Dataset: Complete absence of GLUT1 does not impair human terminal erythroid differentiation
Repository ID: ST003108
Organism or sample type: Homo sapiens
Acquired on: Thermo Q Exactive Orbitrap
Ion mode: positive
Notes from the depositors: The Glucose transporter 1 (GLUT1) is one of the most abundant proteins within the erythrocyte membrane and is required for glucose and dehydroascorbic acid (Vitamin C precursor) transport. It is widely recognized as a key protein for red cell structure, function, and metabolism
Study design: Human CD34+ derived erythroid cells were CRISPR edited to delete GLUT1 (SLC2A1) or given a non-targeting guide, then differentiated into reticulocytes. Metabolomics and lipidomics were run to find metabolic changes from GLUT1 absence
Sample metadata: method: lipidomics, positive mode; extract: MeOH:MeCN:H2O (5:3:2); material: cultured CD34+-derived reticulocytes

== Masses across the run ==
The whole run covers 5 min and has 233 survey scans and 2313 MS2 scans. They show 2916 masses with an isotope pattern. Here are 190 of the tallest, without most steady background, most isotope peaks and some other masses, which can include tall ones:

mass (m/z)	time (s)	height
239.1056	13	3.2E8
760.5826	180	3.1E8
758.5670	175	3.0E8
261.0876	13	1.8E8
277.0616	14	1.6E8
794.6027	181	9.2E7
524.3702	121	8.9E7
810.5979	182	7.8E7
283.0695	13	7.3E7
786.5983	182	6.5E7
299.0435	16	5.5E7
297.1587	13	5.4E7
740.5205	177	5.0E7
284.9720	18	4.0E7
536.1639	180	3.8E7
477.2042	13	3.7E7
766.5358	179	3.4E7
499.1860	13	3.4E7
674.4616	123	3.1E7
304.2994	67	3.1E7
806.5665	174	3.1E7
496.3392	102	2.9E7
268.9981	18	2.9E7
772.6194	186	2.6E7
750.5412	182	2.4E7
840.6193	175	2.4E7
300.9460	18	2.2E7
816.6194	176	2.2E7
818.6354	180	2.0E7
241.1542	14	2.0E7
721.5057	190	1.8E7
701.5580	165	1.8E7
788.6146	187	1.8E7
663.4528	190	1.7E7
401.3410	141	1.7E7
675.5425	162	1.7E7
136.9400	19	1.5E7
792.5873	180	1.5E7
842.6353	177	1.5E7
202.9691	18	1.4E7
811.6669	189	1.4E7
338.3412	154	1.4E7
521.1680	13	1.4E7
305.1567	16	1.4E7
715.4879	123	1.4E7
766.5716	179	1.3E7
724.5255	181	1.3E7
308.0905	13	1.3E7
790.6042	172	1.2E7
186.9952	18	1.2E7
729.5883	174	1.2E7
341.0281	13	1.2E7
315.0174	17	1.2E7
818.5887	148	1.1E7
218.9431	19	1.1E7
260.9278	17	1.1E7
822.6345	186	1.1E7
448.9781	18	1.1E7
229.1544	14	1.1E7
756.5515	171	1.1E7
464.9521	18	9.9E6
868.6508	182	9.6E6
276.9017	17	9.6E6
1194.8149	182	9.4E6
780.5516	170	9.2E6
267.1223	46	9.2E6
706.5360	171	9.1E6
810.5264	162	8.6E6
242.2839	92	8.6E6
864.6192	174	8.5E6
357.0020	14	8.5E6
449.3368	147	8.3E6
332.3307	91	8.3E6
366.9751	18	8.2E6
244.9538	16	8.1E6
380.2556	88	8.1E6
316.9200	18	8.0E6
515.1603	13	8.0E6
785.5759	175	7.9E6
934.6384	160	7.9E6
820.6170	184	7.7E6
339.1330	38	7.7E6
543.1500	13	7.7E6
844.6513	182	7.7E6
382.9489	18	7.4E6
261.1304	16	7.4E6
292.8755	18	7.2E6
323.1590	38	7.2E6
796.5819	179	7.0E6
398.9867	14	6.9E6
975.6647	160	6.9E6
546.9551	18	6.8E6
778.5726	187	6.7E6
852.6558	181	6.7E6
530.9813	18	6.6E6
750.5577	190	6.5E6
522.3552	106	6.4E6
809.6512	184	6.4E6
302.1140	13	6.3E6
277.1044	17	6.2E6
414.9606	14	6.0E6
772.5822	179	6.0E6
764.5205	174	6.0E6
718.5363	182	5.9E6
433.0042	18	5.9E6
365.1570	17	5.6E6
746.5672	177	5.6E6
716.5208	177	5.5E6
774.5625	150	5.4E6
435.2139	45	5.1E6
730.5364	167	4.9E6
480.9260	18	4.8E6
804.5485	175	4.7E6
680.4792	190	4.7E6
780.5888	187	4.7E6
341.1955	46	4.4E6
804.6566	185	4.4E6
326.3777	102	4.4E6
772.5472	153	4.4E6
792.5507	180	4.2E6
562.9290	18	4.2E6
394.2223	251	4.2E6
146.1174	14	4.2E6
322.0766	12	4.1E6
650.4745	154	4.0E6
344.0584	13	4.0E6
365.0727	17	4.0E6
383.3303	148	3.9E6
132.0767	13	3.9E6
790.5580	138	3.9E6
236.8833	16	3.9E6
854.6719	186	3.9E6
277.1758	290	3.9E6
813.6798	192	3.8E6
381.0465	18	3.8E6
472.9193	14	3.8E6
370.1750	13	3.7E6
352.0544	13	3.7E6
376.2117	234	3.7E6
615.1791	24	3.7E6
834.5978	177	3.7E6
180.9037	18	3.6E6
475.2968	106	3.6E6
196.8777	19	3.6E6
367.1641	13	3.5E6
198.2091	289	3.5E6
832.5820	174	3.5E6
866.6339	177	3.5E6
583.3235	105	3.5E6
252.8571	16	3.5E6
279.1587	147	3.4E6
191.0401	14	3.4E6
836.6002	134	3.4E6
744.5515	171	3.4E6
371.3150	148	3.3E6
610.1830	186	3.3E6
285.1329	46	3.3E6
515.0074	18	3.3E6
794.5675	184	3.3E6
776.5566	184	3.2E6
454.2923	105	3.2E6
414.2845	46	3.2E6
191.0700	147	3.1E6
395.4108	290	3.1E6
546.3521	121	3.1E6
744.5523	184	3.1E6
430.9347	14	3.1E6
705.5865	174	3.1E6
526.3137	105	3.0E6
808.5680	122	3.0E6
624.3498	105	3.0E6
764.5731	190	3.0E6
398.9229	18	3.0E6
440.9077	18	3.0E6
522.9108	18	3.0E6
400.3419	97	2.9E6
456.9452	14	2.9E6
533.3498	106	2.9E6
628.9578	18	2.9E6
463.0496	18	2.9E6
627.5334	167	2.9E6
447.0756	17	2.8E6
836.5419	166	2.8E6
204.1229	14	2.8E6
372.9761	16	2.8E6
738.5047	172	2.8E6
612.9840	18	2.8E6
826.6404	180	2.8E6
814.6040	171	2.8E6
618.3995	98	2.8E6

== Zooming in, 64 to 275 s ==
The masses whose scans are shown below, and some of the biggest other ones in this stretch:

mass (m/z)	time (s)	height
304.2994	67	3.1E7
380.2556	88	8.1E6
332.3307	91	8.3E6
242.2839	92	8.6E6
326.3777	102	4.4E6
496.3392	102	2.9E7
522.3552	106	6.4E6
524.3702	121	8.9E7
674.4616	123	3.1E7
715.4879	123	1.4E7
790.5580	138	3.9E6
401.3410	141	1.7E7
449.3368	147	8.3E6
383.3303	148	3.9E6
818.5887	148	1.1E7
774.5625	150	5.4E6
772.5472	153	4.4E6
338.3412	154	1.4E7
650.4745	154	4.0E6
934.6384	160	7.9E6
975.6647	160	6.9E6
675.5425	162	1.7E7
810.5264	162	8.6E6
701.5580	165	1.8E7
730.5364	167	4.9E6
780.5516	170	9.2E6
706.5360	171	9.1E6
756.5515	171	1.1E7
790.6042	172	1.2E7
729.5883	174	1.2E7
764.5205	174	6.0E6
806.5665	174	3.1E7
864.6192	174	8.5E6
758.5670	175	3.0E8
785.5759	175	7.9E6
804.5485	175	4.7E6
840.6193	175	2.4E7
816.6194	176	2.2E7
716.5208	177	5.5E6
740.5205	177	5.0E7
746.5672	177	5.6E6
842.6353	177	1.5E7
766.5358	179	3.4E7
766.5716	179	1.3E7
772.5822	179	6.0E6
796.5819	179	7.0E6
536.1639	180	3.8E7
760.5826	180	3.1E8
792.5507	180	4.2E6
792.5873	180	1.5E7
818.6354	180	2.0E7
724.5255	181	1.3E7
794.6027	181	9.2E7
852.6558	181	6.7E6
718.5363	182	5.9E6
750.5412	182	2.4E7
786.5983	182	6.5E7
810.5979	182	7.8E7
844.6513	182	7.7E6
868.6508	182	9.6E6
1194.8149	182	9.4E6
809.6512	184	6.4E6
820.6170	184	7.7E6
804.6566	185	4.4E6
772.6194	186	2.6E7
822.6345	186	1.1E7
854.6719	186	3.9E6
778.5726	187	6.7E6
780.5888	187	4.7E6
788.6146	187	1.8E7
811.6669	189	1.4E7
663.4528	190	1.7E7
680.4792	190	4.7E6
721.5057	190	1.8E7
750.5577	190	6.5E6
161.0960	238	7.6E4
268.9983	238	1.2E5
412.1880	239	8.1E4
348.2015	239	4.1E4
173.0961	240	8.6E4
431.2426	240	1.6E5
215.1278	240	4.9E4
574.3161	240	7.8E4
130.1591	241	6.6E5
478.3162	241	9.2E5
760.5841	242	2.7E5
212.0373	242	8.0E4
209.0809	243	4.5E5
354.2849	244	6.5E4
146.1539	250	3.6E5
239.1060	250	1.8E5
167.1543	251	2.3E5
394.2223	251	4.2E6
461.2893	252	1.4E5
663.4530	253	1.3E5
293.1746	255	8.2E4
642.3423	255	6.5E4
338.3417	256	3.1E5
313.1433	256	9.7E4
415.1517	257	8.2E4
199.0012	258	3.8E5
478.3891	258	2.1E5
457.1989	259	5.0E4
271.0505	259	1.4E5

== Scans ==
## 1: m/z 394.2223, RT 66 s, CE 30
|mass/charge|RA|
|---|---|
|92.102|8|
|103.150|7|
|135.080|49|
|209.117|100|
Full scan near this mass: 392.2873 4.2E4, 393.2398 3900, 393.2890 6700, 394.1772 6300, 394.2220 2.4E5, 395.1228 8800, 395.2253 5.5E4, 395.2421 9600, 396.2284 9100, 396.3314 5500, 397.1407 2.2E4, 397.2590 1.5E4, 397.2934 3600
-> Bisphenol A bis(2,3-dihydroxypropyl) ether, CC(C)(c1ccc(OCC(O)CO)cc1)c1ccc(OCC(O)CO)cc1; C21H28O6, [M+NH4]+. No standard was run. Estimated probability 0.93.
Peak formulas, by exact mass:
- 209.117: C12H17O3+ (*C(C)(C)c1ccc(OCC(O)CO)cc1)
- 135.080: C9H11O+
Structure candidates for C21H28O6 [M+NH4]+, most likely first:
- Bisphenol A bis(2,3-dihydroxypropyl) ether, CC(C)(c1ccc(OCC(O)CO)cc1)c1ccc(OCC(O)CO)cc1, p=0.93
- other, p=0.07

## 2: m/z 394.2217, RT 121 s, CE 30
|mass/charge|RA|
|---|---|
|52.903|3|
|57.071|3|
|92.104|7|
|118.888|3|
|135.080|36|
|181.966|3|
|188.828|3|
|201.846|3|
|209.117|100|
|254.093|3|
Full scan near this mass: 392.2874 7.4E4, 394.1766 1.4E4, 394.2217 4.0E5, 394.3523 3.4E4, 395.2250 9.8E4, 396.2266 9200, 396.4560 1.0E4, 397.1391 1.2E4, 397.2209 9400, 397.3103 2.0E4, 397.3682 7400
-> Bisphenol A bis(2,3-dihydroxypropyl) ether, CC(C)(c1ccc(OCC(O)CO)cc1)c1ccc(OCC(O)CO)cc1; C21H28O6, [M+NH4]+. No standard was run. Estimated probability 0.93.
Peak formulas, by exact mass:
- 209.117: C12H17O3+ (*C(C)(C)c1ccc(OCC(O)CO)cc1)
- 135.080: C9H11O+
Structure candidates for C21H28O6 [M+NH4]+, most likely first:
- Bisphenol A bis(2,3-dihydroxypropyl) ether, CC(C)(c1ccc(OCC(O)CO)cc1)c1ccc(OCC(O)CO)cc1, p=0.93
- other, p=0.07

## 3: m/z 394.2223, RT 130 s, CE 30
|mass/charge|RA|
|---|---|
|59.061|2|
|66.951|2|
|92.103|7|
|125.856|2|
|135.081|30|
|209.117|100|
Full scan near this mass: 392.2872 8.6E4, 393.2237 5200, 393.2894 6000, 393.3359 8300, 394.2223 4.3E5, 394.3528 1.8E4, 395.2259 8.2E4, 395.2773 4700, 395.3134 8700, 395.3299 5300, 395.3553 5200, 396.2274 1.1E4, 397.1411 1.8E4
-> Bisphenol A bis(2,3-dihydroxypropyl) ether, CC(C)(c1ccc(OCC(O)CO)cc1)c1ccc(OCC(O)CO)cc1; C21H28O6, [M+NH4]+. No standard was run. Estimated probability 0.93.
Peak formulas, by exact mass:
- 209.117: C12H17O3+ (*C(C)(C)c1ccc(OCC(O)CO)cc1)
- 135.081: C9H11O+
Structure candidates for C21H28O6 [M+NH4]+, most likely first:
- Bisphenol A bis(2,3-dihydroxypropyl) ether, CC(C)(c1ccc(OCC(O)CO)cc1)c1ccc(OCC(O)CO)cc1, p=0.93
- other, p=0.07

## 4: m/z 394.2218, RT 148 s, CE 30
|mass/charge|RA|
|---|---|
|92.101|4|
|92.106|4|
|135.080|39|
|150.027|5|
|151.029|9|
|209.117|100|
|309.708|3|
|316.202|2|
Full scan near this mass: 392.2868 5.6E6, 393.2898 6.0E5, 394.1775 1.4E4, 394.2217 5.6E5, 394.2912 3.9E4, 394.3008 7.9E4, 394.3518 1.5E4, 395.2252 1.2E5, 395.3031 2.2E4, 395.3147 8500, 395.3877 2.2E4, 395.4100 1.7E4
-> Bisphenol A bis(2,3-dihydroxypropyl) ether, CC(C)(c1ccc(OCC(O)CO)cc1)c1ccc(OCC(O)CO)cc1; C21H28O6, [M+NH4]+. No standard was run. Estimated probability 0.93.
Peak formulas, by exact mass:
- 209.117: C12H17O3+ (*C(C)(C)c1ccc(OCC(O)CO)cc1)
- 135.080: C9H11O+
Structure candidates for C21H28O6 [M+NH4]+, most likely first:
- Bisphenol A bis(2,3-dihydroxypropyl) ether, CC(C)(c1ccc(OCC(O)CO)cc1)c1ccc(OCC(O)CO)cc1, p=0.93
- other, p=0.07

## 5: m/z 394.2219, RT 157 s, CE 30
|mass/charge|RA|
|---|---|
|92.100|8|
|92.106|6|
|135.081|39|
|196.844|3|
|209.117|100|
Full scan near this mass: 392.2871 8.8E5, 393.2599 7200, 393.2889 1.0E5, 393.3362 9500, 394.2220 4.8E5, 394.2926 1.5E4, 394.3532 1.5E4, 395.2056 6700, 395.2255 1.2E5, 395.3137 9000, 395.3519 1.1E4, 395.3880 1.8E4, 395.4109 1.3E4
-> Bisphenol A bis(2,3-dihydroxypropyl) ether, CC(C)(c1ccc(OCC(O)CO)cc1)c1ccc(OCC(O)CO)cc1; C21H28O6, [M+NH4]+. No standard was run. Estimated probability 0.93.
Peak formulas, by exact mass:
- 209.117: C12H17O3+ (*C(C)(C)c1ccc(OCC(O)CO)cc1)
- 135.081: C9H11O+
Structure candidates for C21H28O6 [M+NH4]+, most likely first:
- Bisphenol A bis(2,3-dihydroxypropyl) ether, CC(C)(c1ccc(OCC(O)CO)cc1)c1ccc(OCC(O)CO)cc1, p=0.93
- other, p=0.07

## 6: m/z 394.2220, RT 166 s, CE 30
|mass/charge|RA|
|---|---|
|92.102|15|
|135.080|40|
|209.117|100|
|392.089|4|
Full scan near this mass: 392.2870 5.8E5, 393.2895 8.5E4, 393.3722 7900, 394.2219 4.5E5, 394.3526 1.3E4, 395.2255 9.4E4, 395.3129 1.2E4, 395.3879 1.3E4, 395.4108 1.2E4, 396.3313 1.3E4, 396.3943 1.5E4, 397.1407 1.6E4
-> Bisphenol A bis(2,3-dihydroxypropyl) ether, CC(C)(c1ccc(OCC(O)CO)cc1)c1ccc(OCC(O)CO)cc1; C21H28O6, [M+NH4]+. No standard was run. Estimated probability 0.93.
Peak formulas, by exact mass:
- 209.117: C12H17O3+ (*C(C)(C)c1ccc(OCC(O)CO)cc1)
- 135.080: C9H11O+
Structure candidates for C21H28O6 [M+NH4]+, most likely first:
- Bisphenol A bis(2,3-dihydroxypropyl) ether, CC(C)(c1ccc(OCC(O)CO)cc1)c1ccc(OCC(O)CO)cc1, p=0.93
- other, p=0.07

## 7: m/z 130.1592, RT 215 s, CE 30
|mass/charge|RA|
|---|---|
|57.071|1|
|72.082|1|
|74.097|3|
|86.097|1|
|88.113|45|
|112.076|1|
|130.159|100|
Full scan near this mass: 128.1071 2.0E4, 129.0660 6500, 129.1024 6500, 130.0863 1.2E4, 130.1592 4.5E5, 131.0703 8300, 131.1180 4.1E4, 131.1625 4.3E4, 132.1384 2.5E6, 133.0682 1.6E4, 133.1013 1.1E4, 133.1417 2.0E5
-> The ion is C8H20N+. Estimated probability 1.00.
Peak formulas, by exact mass:
- 130.159: precursor
- 88.113: C5H14N+ (C3H6 lost)
- 74.097: C4H12N+ (C4H8 lost)

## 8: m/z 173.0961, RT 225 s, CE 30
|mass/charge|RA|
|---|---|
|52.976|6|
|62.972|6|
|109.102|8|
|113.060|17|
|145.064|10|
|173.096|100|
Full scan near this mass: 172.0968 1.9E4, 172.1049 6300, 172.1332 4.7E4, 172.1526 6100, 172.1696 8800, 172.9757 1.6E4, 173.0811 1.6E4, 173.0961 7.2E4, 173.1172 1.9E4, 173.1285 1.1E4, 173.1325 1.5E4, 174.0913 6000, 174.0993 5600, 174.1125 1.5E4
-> The ion is C12H13O+. This scan alone may not settle the call. The spectrum may be mixed.

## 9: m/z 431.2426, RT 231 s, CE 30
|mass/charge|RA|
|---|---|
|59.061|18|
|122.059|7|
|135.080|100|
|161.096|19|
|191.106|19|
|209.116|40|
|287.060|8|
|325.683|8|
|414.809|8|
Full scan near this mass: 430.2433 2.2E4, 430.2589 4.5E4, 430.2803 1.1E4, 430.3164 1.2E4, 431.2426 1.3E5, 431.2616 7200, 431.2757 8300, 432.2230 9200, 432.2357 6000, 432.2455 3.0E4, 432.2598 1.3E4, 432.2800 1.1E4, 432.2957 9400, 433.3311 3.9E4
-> Ion formula probably C25H35O6+. This ion alone may not settle the call. Estimated probability 0.79.
Peak formulas, by exact mass:
- 191.106: C12H15O2+
- 161.096: C11H13O+
- 135.080: C9H11O+

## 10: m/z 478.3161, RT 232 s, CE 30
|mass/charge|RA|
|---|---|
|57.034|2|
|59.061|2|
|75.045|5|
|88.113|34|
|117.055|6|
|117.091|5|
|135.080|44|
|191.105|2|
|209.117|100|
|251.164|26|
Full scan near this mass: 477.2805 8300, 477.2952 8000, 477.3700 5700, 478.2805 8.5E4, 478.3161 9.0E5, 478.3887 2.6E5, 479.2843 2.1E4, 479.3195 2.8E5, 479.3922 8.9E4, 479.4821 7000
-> Ion formula probably C27H44NO6+. Estimated probability 0.81.
Peak formulas, by exact mass:
- 209.117: C12H17O3+
- 135.080: C9H11O+
- 117.091: C6H13O2+
- 117.055: C5H9O3+
- 75.045: C3H7O2+

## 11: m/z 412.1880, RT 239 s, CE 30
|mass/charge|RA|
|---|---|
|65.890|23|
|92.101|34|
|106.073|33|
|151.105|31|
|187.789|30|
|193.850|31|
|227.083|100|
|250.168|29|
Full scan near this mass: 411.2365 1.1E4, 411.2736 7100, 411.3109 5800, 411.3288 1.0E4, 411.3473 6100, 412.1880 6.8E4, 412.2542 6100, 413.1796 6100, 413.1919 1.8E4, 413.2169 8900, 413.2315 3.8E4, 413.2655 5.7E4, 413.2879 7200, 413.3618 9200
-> The ion is C21H31ClNO5+. This scan alone may not settle the call. Some main peaks are unassigned, so the spectrum may be mixed.

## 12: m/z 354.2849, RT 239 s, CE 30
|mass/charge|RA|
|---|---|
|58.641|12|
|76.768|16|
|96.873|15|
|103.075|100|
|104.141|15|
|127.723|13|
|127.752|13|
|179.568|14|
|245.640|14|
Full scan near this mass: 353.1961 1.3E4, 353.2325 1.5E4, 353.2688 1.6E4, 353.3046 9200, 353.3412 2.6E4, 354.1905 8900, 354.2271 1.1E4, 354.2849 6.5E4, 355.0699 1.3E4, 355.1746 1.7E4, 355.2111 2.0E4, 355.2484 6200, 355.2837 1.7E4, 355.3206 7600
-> Ion formula probably C17H40NO6+. This scan alone may not settle the call. Some main peaks are unassigned, so the spectrum may be mixed.

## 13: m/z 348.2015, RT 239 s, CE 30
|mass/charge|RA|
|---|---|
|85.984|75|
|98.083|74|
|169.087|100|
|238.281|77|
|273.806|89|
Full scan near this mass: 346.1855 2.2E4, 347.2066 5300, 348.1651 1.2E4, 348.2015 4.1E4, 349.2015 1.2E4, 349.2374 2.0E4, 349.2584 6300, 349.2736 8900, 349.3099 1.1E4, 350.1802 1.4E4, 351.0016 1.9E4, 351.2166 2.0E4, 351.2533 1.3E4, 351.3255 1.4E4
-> Ion formula probably C16H30NO7+. Some main peaks are unassigned, so the spectrum may be mixed.

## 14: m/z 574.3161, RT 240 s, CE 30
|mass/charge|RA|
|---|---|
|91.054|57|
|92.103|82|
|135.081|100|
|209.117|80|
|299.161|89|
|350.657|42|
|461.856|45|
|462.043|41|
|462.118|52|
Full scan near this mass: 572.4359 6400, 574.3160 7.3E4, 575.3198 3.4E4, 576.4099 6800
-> The ion is C35H44NO6+. This scan alone may not settle the call.

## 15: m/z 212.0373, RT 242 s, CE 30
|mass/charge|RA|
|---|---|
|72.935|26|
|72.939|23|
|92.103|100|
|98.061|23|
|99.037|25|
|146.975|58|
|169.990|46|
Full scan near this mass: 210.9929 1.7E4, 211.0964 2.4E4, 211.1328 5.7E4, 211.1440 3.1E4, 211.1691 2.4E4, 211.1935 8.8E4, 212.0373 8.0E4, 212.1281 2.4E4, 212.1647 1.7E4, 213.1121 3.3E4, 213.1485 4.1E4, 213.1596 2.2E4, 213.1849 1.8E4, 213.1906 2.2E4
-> Precursor loses C3H6 to 169.990. The spectrum may be mixed.

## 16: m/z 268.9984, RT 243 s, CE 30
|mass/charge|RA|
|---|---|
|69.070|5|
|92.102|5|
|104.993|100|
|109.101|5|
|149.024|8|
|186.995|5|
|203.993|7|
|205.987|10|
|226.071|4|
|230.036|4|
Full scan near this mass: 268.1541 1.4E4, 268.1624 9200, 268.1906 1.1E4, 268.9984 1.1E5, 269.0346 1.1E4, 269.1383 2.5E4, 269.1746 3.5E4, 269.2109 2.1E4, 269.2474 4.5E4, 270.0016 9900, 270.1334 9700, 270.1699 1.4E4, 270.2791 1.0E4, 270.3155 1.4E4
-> Likely salt cluster ion: C6H9O6Na4+. This scan alone may not settle the call. Estimated probability 0.95. The spectrum may be mixed.

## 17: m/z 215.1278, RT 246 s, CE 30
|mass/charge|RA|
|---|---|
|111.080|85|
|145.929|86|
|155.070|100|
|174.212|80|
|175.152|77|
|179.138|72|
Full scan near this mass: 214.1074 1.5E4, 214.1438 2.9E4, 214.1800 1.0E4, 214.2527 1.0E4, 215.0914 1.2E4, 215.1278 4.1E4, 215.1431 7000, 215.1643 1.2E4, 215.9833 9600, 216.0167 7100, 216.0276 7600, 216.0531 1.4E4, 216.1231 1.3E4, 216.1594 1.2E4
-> Ion formula probably C11H19O4+. This scan alone may not settle the call. Some main peaks are unassigned, so the spectrum may be mixed. The spectrum may be mixed.

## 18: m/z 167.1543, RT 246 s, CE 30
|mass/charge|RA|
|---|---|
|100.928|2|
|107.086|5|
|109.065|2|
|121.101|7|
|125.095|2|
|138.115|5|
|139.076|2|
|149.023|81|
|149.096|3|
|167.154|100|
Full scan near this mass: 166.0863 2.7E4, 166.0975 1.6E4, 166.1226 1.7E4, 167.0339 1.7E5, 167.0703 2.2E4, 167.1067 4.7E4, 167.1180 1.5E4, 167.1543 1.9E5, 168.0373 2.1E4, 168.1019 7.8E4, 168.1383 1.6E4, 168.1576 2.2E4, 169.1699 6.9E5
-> Ion formula probably C10H19N2+. This spectrum alone may not be enough to confirm it. The spectrum may be mixed.

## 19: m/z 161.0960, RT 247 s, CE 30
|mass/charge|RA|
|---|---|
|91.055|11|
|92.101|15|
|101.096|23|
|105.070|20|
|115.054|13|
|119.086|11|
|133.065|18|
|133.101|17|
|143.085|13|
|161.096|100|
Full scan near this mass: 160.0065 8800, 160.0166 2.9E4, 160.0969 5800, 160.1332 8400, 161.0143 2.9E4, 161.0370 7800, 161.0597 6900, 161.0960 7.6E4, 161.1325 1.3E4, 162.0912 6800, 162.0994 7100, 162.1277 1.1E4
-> The ion is C11H13O+. Estimated probability 1.00. The spectrum may be mixed.
Peak formulas, by exact mass:
- 161.096: precursor
- 143.085: C11H11+ (H2O lost)
- 133.101: C10H13+ (CO lost)
- 133.065: C9H9O+ (C2H4 lost)
- 119.086: C9H11+ (C2H2O lost)
- 115.054: C9H7+ (C2H6O lost)
- 105.070: C8H9+ (C3H4O lost)
- 91.055: C7H7+ (C4H6O lost)

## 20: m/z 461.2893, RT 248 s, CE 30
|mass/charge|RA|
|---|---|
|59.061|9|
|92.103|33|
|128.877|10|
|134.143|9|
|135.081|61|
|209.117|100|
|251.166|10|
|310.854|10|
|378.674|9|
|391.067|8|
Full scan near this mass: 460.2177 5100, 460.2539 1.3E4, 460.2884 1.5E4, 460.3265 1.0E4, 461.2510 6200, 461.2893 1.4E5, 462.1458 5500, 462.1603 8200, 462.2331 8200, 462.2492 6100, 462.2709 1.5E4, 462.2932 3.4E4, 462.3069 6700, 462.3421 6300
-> Ion formula probably C27H41O6+. This ion alone may not settle the call. Estimated probability 0.75.
Peak formulas, by exact mass:
- 251.166: C15H23O3+
- 209.117: C12H17O3+
- 135.081: C9H11O+

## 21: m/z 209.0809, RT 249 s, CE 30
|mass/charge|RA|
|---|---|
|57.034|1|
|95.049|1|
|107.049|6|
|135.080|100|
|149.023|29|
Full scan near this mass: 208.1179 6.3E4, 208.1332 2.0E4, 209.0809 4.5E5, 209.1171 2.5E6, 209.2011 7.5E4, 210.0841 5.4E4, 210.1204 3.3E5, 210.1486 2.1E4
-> Likely formula C11H12O4 ([M+H]+, ion C11H13O4+). Estimated probability 0.79. The spectrum may be mixed.
Peak formulas, by exact mass:
- 149.023: C8H5O3+ (C3H8O lost)
- 135.080: C9H11O+ (C2H2O3 lost)
- 107.049: C7H7O+

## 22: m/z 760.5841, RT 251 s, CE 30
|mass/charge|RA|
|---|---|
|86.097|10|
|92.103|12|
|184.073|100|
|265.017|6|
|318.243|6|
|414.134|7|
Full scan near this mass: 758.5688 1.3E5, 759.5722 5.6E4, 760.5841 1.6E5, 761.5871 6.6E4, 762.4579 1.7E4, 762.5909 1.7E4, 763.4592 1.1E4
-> Lipid: PC 34:1 (C42H82NO8P, [M+H]+).
Peak formulas, by exact mass:
- 318.243: C20H32NO2+
- 184.073: C5H15NO4P+
- 86.097: C5H12N+

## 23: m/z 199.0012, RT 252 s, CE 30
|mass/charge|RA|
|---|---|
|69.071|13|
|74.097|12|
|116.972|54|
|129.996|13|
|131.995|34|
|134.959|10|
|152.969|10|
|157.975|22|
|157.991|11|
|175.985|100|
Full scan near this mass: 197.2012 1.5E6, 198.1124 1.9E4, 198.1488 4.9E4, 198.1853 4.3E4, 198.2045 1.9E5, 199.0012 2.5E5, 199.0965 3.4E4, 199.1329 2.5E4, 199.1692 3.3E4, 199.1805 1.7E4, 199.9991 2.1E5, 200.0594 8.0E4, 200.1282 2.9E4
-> Likely inorganic or metal-containing ion. Estimated probability 0.80.

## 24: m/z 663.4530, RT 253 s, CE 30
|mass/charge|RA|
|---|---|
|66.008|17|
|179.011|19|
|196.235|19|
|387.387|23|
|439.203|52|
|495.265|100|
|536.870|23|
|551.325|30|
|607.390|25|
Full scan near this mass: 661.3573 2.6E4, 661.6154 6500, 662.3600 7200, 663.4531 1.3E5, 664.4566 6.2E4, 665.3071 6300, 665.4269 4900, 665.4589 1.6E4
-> The ion is C42H64O4P+. This scan alone may not settle the call.

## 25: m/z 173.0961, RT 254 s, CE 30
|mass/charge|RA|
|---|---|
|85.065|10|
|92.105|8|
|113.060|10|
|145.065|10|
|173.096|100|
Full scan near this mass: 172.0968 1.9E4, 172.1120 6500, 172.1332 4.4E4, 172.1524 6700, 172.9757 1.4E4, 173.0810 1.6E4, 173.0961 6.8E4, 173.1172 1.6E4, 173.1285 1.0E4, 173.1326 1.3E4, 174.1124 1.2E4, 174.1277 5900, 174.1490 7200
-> Ion formula probably C12H13O+. Possibly formed in the source. Estimated probability 0.76. The spectrum may be mixed.
Peak formulas, by exact mass:
- 173.096: precursor
- 145.065: C10H9O+ (C2H4 lost)
- 85.065: C5H9O+ (C7H4 lost)

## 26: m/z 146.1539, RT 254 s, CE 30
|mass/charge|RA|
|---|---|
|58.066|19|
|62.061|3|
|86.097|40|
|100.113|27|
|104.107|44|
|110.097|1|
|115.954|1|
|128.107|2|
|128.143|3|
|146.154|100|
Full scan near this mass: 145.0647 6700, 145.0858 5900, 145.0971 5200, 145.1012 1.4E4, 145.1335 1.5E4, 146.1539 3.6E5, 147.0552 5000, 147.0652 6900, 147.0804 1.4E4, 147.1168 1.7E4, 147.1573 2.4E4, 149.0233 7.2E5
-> Likely formula C8H19NO ([M+H]+, ion C8H20NO+). Estimated probability 0.90. Likely class: Organonitrogen compounds.
Peak formulas, by exact mass:
- 146.154: precursor
- 128.143: C8H18N+ (H2O lost)
- 104.107: C5H14NO+ (C3H6 lost)
- 100.113: C6H14N+ (C2H6O lost)
- 86.097: C5H12N+ (C3H8O lost)
- 62.061: C2H8NO+ (C6H12 lost)
- 58.066: C3H8N+ (C5H12O lost)
Structure candidates for C8H19NO [M+H]+, most likely first:
- N-ethyl-N-propylpropan-1-amine oxide, CCC[N+]([O-])(CC)CCC, p=0.31
- CCCC[N+](C)([O-])CCC (in silico), p=0.06
- other, p=0.63

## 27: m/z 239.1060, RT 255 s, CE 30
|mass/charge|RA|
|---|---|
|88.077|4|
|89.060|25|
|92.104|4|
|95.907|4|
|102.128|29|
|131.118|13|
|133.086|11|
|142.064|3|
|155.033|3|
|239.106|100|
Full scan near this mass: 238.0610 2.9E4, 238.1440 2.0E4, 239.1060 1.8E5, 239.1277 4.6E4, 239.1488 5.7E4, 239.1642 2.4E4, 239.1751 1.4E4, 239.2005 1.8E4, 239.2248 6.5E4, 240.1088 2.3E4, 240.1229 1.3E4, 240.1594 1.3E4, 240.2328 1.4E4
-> Ion formula probably C8H19N2O4S+. This spectrum alone may not be enough to confirm it. Estimated probability 0.74. The spectrum may be mixed.
Peak formulas, by exact mass:
- 239.106: precursor
- 133.086: C6H13O3+
- 131.118: C6H15N2O+
- 102.128: C6H16N+
- 89.060: C4H9O2+
- 88.077: C4H10NO+
Structure candidates for C8H18N2O4S [M+H]+, most likely first:
- 4-(2-Hydroxyethyl)-1-piperazineethanesulfonic acid, O=S(=O)(O)CCN1CCN(CCO)CC1, p=0.35
- other, p=0.65

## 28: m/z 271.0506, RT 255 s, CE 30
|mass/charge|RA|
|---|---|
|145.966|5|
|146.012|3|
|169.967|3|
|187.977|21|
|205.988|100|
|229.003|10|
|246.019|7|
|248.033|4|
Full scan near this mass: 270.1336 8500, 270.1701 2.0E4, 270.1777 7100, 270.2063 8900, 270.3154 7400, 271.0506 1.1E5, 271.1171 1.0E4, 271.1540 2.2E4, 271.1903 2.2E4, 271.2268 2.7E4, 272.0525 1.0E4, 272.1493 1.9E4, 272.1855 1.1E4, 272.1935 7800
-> Likely inorganic or metal-containing ion. Estimated probability 0.80.

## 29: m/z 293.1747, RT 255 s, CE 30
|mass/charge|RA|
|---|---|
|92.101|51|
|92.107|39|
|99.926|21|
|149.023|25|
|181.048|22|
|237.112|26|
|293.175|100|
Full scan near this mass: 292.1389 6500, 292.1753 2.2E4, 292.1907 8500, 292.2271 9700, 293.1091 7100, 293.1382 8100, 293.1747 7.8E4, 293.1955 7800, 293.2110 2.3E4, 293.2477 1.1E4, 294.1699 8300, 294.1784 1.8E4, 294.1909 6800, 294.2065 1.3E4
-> Ion formula probably C17H25O4+. This scan alone may not settle the call.

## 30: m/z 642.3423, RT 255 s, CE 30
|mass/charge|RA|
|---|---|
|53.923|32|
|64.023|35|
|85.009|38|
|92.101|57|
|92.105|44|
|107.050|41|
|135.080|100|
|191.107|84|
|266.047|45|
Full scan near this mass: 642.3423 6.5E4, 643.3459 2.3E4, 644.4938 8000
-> Likely formula C39H44O7 ([M+NH4]+, ion C39H48NO7+). Some main peaks are unassigned, so the spectrum may be mixed.

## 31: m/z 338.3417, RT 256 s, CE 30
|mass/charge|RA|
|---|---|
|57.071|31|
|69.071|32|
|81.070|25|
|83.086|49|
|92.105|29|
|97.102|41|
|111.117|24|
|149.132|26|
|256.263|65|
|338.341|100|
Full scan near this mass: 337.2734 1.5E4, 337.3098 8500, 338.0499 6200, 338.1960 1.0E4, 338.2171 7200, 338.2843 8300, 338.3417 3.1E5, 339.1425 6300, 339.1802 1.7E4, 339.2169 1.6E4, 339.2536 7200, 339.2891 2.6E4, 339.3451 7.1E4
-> The ion is C22H44NO+. Estimated probability 1.00.
Peak formulas, by exact mass:
- 338.341: precursor
- 149.132: C11H17+
- 111.117: C8H15+
- 97.102: C7H13+
- 83.086: C6H11+
- 81.070: C6H9+
- 69.071: C5H9+
- 57.071: C4H9+

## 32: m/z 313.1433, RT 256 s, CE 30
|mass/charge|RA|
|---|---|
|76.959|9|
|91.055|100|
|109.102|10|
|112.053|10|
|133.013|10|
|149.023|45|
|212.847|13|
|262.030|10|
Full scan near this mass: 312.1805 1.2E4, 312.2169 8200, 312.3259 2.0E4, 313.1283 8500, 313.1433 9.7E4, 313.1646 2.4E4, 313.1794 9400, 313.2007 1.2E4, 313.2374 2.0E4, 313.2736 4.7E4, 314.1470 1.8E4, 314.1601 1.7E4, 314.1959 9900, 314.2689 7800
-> Benzyl butyl phthalate, CCCCOC(=O)c1ccccc1C(=O)OCc1ccccc1 or a close isomer (C19H20O4, [M+H]+). Estimated probability 0.91.
Peak formulas, by exact mass:
- 149.023: C8H5O3+
- 109.102: C8H13+
- 91.055: C7H7+

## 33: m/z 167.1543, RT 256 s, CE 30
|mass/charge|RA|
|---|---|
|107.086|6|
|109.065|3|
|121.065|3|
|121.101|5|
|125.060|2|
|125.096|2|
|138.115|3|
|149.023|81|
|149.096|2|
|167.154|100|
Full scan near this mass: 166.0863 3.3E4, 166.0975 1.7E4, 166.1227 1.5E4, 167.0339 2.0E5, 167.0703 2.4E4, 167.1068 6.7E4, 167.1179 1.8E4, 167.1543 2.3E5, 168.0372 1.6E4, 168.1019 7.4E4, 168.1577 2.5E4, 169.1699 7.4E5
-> Ion formula probably C10H19N2+. This spectrum alone may not be enough to confirm it. The spectrum may be mixed.

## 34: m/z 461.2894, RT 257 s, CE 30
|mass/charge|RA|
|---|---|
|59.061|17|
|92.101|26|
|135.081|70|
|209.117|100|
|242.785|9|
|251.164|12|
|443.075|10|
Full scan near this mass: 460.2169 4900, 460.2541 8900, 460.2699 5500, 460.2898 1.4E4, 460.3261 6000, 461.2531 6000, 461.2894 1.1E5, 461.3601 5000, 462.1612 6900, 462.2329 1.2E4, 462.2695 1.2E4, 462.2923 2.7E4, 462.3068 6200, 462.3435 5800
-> Tentatively CC(C)OCC(O)COc1ccc(C(C)(C)c2ccc(OCC(O)COC(C)C)cc2)cc1 (C27H40O6, [M+H]+). Estimated probability 0.60.
Peak formulas, by exact mass:
- 209.117: C12H17O3+
- 135.081: C9H11O+
Structure candidates for C27H40O6 [M+H]+, most likely first:
- CC(C)OCC(O)COc1ccc(C(C)(C)c2ccc(OCC(O)COC(C)C)cc2)cc1, p=0.60
- other, p=0.40

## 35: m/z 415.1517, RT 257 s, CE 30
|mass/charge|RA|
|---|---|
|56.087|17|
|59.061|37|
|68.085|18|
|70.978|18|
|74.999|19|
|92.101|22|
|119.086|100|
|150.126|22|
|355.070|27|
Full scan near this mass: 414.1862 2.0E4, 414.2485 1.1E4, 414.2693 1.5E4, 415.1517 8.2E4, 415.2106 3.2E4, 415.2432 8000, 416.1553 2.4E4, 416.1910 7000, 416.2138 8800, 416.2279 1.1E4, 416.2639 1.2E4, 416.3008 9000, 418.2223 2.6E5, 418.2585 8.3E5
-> The ion is C21H28KO6+. This ion alone may not settle the call. Some main peaks are unassigned, so the spectrum may be mixed.

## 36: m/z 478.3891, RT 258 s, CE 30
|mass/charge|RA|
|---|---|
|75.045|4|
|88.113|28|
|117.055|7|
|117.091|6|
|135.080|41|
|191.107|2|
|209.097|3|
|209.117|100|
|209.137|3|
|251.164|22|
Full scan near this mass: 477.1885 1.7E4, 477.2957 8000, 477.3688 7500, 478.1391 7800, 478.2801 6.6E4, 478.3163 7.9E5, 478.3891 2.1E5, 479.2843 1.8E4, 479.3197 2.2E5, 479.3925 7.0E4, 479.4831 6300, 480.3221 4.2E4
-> Ion formula probably C29H52NO4+. Estimated probability 0.62. The spectrum may be mixed.
Peak formulas, by exact mass:
- 251.164: C15H23O3+
- 209.117: C12H17O3+
- 135.080: C9H11O+
- 117.091: C6H13O2+
- 117.055: C5H9O3+
- 88.113: C5H14N+
- 75.045: C3H7O2+

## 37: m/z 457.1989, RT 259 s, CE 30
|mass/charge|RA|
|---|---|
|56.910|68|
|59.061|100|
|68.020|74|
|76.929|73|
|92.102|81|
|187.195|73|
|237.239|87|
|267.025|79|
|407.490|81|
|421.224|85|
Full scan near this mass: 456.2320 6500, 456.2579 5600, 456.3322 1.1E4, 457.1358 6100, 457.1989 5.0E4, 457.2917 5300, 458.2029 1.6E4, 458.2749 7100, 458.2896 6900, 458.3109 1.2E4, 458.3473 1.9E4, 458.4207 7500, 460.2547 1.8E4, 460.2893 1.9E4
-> The ion is C24H34KO6+. This ion alone may not settle the call. Some main peaks are unassigned, so the spectrum may be mixed.

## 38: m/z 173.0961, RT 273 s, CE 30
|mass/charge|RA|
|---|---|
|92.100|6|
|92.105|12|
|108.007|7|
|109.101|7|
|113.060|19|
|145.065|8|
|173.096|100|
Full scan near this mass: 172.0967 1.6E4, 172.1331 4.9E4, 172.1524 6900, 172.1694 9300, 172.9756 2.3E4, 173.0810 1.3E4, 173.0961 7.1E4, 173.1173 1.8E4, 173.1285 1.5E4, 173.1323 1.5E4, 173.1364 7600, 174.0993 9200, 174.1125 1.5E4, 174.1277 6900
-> Ion formula probably C12H13O+. This scan alone may not settle the call. The spectrum may be mixed.

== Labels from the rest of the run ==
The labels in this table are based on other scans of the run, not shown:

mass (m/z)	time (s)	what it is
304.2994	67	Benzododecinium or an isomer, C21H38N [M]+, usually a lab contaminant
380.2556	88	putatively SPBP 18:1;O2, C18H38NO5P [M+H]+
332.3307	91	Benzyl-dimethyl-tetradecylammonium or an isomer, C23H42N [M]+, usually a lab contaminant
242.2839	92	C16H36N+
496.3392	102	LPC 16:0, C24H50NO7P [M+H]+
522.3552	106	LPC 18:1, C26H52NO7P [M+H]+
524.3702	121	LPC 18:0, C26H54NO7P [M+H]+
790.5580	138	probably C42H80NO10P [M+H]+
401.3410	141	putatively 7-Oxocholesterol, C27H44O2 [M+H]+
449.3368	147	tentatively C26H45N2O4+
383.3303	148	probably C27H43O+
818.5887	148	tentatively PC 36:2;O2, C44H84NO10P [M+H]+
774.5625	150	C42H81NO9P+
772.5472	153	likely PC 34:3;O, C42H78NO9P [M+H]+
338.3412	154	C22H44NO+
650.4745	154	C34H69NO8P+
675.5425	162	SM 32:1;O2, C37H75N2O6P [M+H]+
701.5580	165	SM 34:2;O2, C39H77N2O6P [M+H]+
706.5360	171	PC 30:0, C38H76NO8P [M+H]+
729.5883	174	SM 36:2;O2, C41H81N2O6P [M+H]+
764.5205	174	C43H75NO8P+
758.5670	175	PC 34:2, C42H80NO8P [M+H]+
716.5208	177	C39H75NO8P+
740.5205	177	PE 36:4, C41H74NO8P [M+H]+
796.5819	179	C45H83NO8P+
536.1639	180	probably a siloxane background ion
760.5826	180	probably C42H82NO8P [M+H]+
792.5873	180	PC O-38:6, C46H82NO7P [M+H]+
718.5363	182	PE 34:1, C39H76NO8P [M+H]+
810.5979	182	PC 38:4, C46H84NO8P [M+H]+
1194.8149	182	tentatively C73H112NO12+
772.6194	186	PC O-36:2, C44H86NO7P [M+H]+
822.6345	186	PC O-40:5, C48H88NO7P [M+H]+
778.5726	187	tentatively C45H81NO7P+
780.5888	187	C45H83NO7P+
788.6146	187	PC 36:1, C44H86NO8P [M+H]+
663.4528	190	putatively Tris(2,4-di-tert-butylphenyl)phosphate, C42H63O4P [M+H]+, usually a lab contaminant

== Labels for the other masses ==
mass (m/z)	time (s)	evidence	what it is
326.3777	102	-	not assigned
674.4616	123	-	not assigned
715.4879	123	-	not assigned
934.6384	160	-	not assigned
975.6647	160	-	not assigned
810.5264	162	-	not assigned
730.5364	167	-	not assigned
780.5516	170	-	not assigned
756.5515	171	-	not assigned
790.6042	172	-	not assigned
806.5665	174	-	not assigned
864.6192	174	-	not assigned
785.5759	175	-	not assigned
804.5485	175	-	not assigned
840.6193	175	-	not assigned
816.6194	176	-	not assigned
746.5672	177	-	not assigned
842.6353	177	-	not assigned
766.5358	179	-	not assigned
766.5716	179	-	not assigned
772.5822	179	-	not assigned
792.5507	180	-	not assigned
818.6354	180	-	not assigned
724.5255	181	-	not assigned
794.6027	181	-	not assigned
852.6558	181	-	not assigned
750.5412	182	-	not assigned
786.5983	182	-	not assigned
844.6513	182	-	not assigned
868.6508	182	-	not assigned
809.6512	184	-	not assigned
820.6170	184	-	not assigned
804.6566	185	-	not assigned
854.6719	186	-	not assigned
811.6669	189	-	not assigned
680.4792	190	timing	probably [M+NH4]+ of the molecule that gives 663.4528 (putatively Tris(2,4-di-tert-butylphenyl)phosphate), usually a lab contaminant
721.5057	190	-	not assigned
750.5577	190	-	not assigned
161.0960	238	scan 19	C11H13O+ (the spectrum may be mixed)
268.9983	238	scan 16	probably a salt cluster ion
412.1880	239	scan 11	probably C21H31ClNO5+ (the spectrum may be mixed)
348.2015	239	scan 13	tentatively C16H30NO7+ (the spectrum may be mixed)
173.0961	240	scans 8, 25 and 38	probably C12H13O+ (the spectrum may be mixed)
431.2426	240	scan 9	tentatively C25H35O6+
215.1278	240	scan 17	tentatively C11H19O4+ (the spectrum may be mixed)
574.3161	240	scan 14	probably C35H44NO6+
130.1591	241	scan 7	C8H20N+
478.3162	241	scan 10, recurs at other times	tentatively C27H44NO6+ (perhaps background, or a peak's tail)
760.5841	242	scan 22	PC 34:1, C42H82NO8P [M+H]+
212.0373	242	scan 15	not assigned
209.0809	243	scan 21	probably C11H12O4 [M+H]+ (the spectrum may be mixed)
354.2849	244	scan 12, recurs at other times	tentatively C17H40NO6+ (the spectrum may be mixed) (perhaps background, or a peak's tail)
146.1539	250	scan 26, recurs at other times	probably C8H19NO [M+H]+ (perhaps background, or a peak's tail)
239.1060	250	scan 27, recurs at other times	tentatively C8H19N2O4S+ (the spectrum may be mixed) (perhaps background, or a peak's tail)
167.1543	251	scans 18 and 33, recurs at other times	tentatively C10H19N2+ (the spectrum may be mixed) (perhaps background, or a peak's tail)
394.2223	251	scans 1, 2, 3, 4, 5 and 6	Bisphenol A bis(2,3-dihydroxypropyl) ether, C21H28O6 [M+NH4]+, usually a lab contaminant
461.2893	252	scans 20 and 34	tentatively CC(C)OCC(O)COc1ccc(C(C)(C)c2ccc(OCC(O)COC(C)C)cc2)cc1, C27H40O6 [M+H]+, usually a lab contaminant
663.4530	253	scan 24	probably C42H64O4P+
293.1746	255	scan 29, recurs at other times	tentatively C17H25O4+ (perhaps background, or a peak's tail)
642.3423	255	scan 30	probably C39H44O7 [M+NH4]+ (the spectrum may be mixed)
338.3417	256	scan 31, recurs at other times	C22H44NO+ (perhaps background, or a peak's tail)
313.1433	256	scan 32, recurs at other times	Benzyl butyl phthalate or an isomer, C19H20O4 [M+H]+, usually a lab contaminant (perhaps background, or a peak's tail)
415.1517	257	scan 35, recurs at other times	probably C21H28KO6+ (the spectrum may be mixed) (perhaps background, or a peak's tail)
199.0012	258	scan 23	probably an inorganic or metal-containing ion
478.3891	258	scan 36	tentatively C29H52NO4+ (the spectrum may be mixed)
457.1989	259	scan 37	probably C24H34KO6+ (the spectrum may be mixed)
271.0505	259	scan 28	probably an inorganic or metal-containing ion

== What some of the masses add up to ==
- At 190 s, 2 masses probably come from one molecule, putatively Tris(2,4-di-tert-butylphenyl)phosphate (C42H63O4P), usually a lab contaminant: 663.4528 [M+H]+ and 680.4792 [M+NH4]+.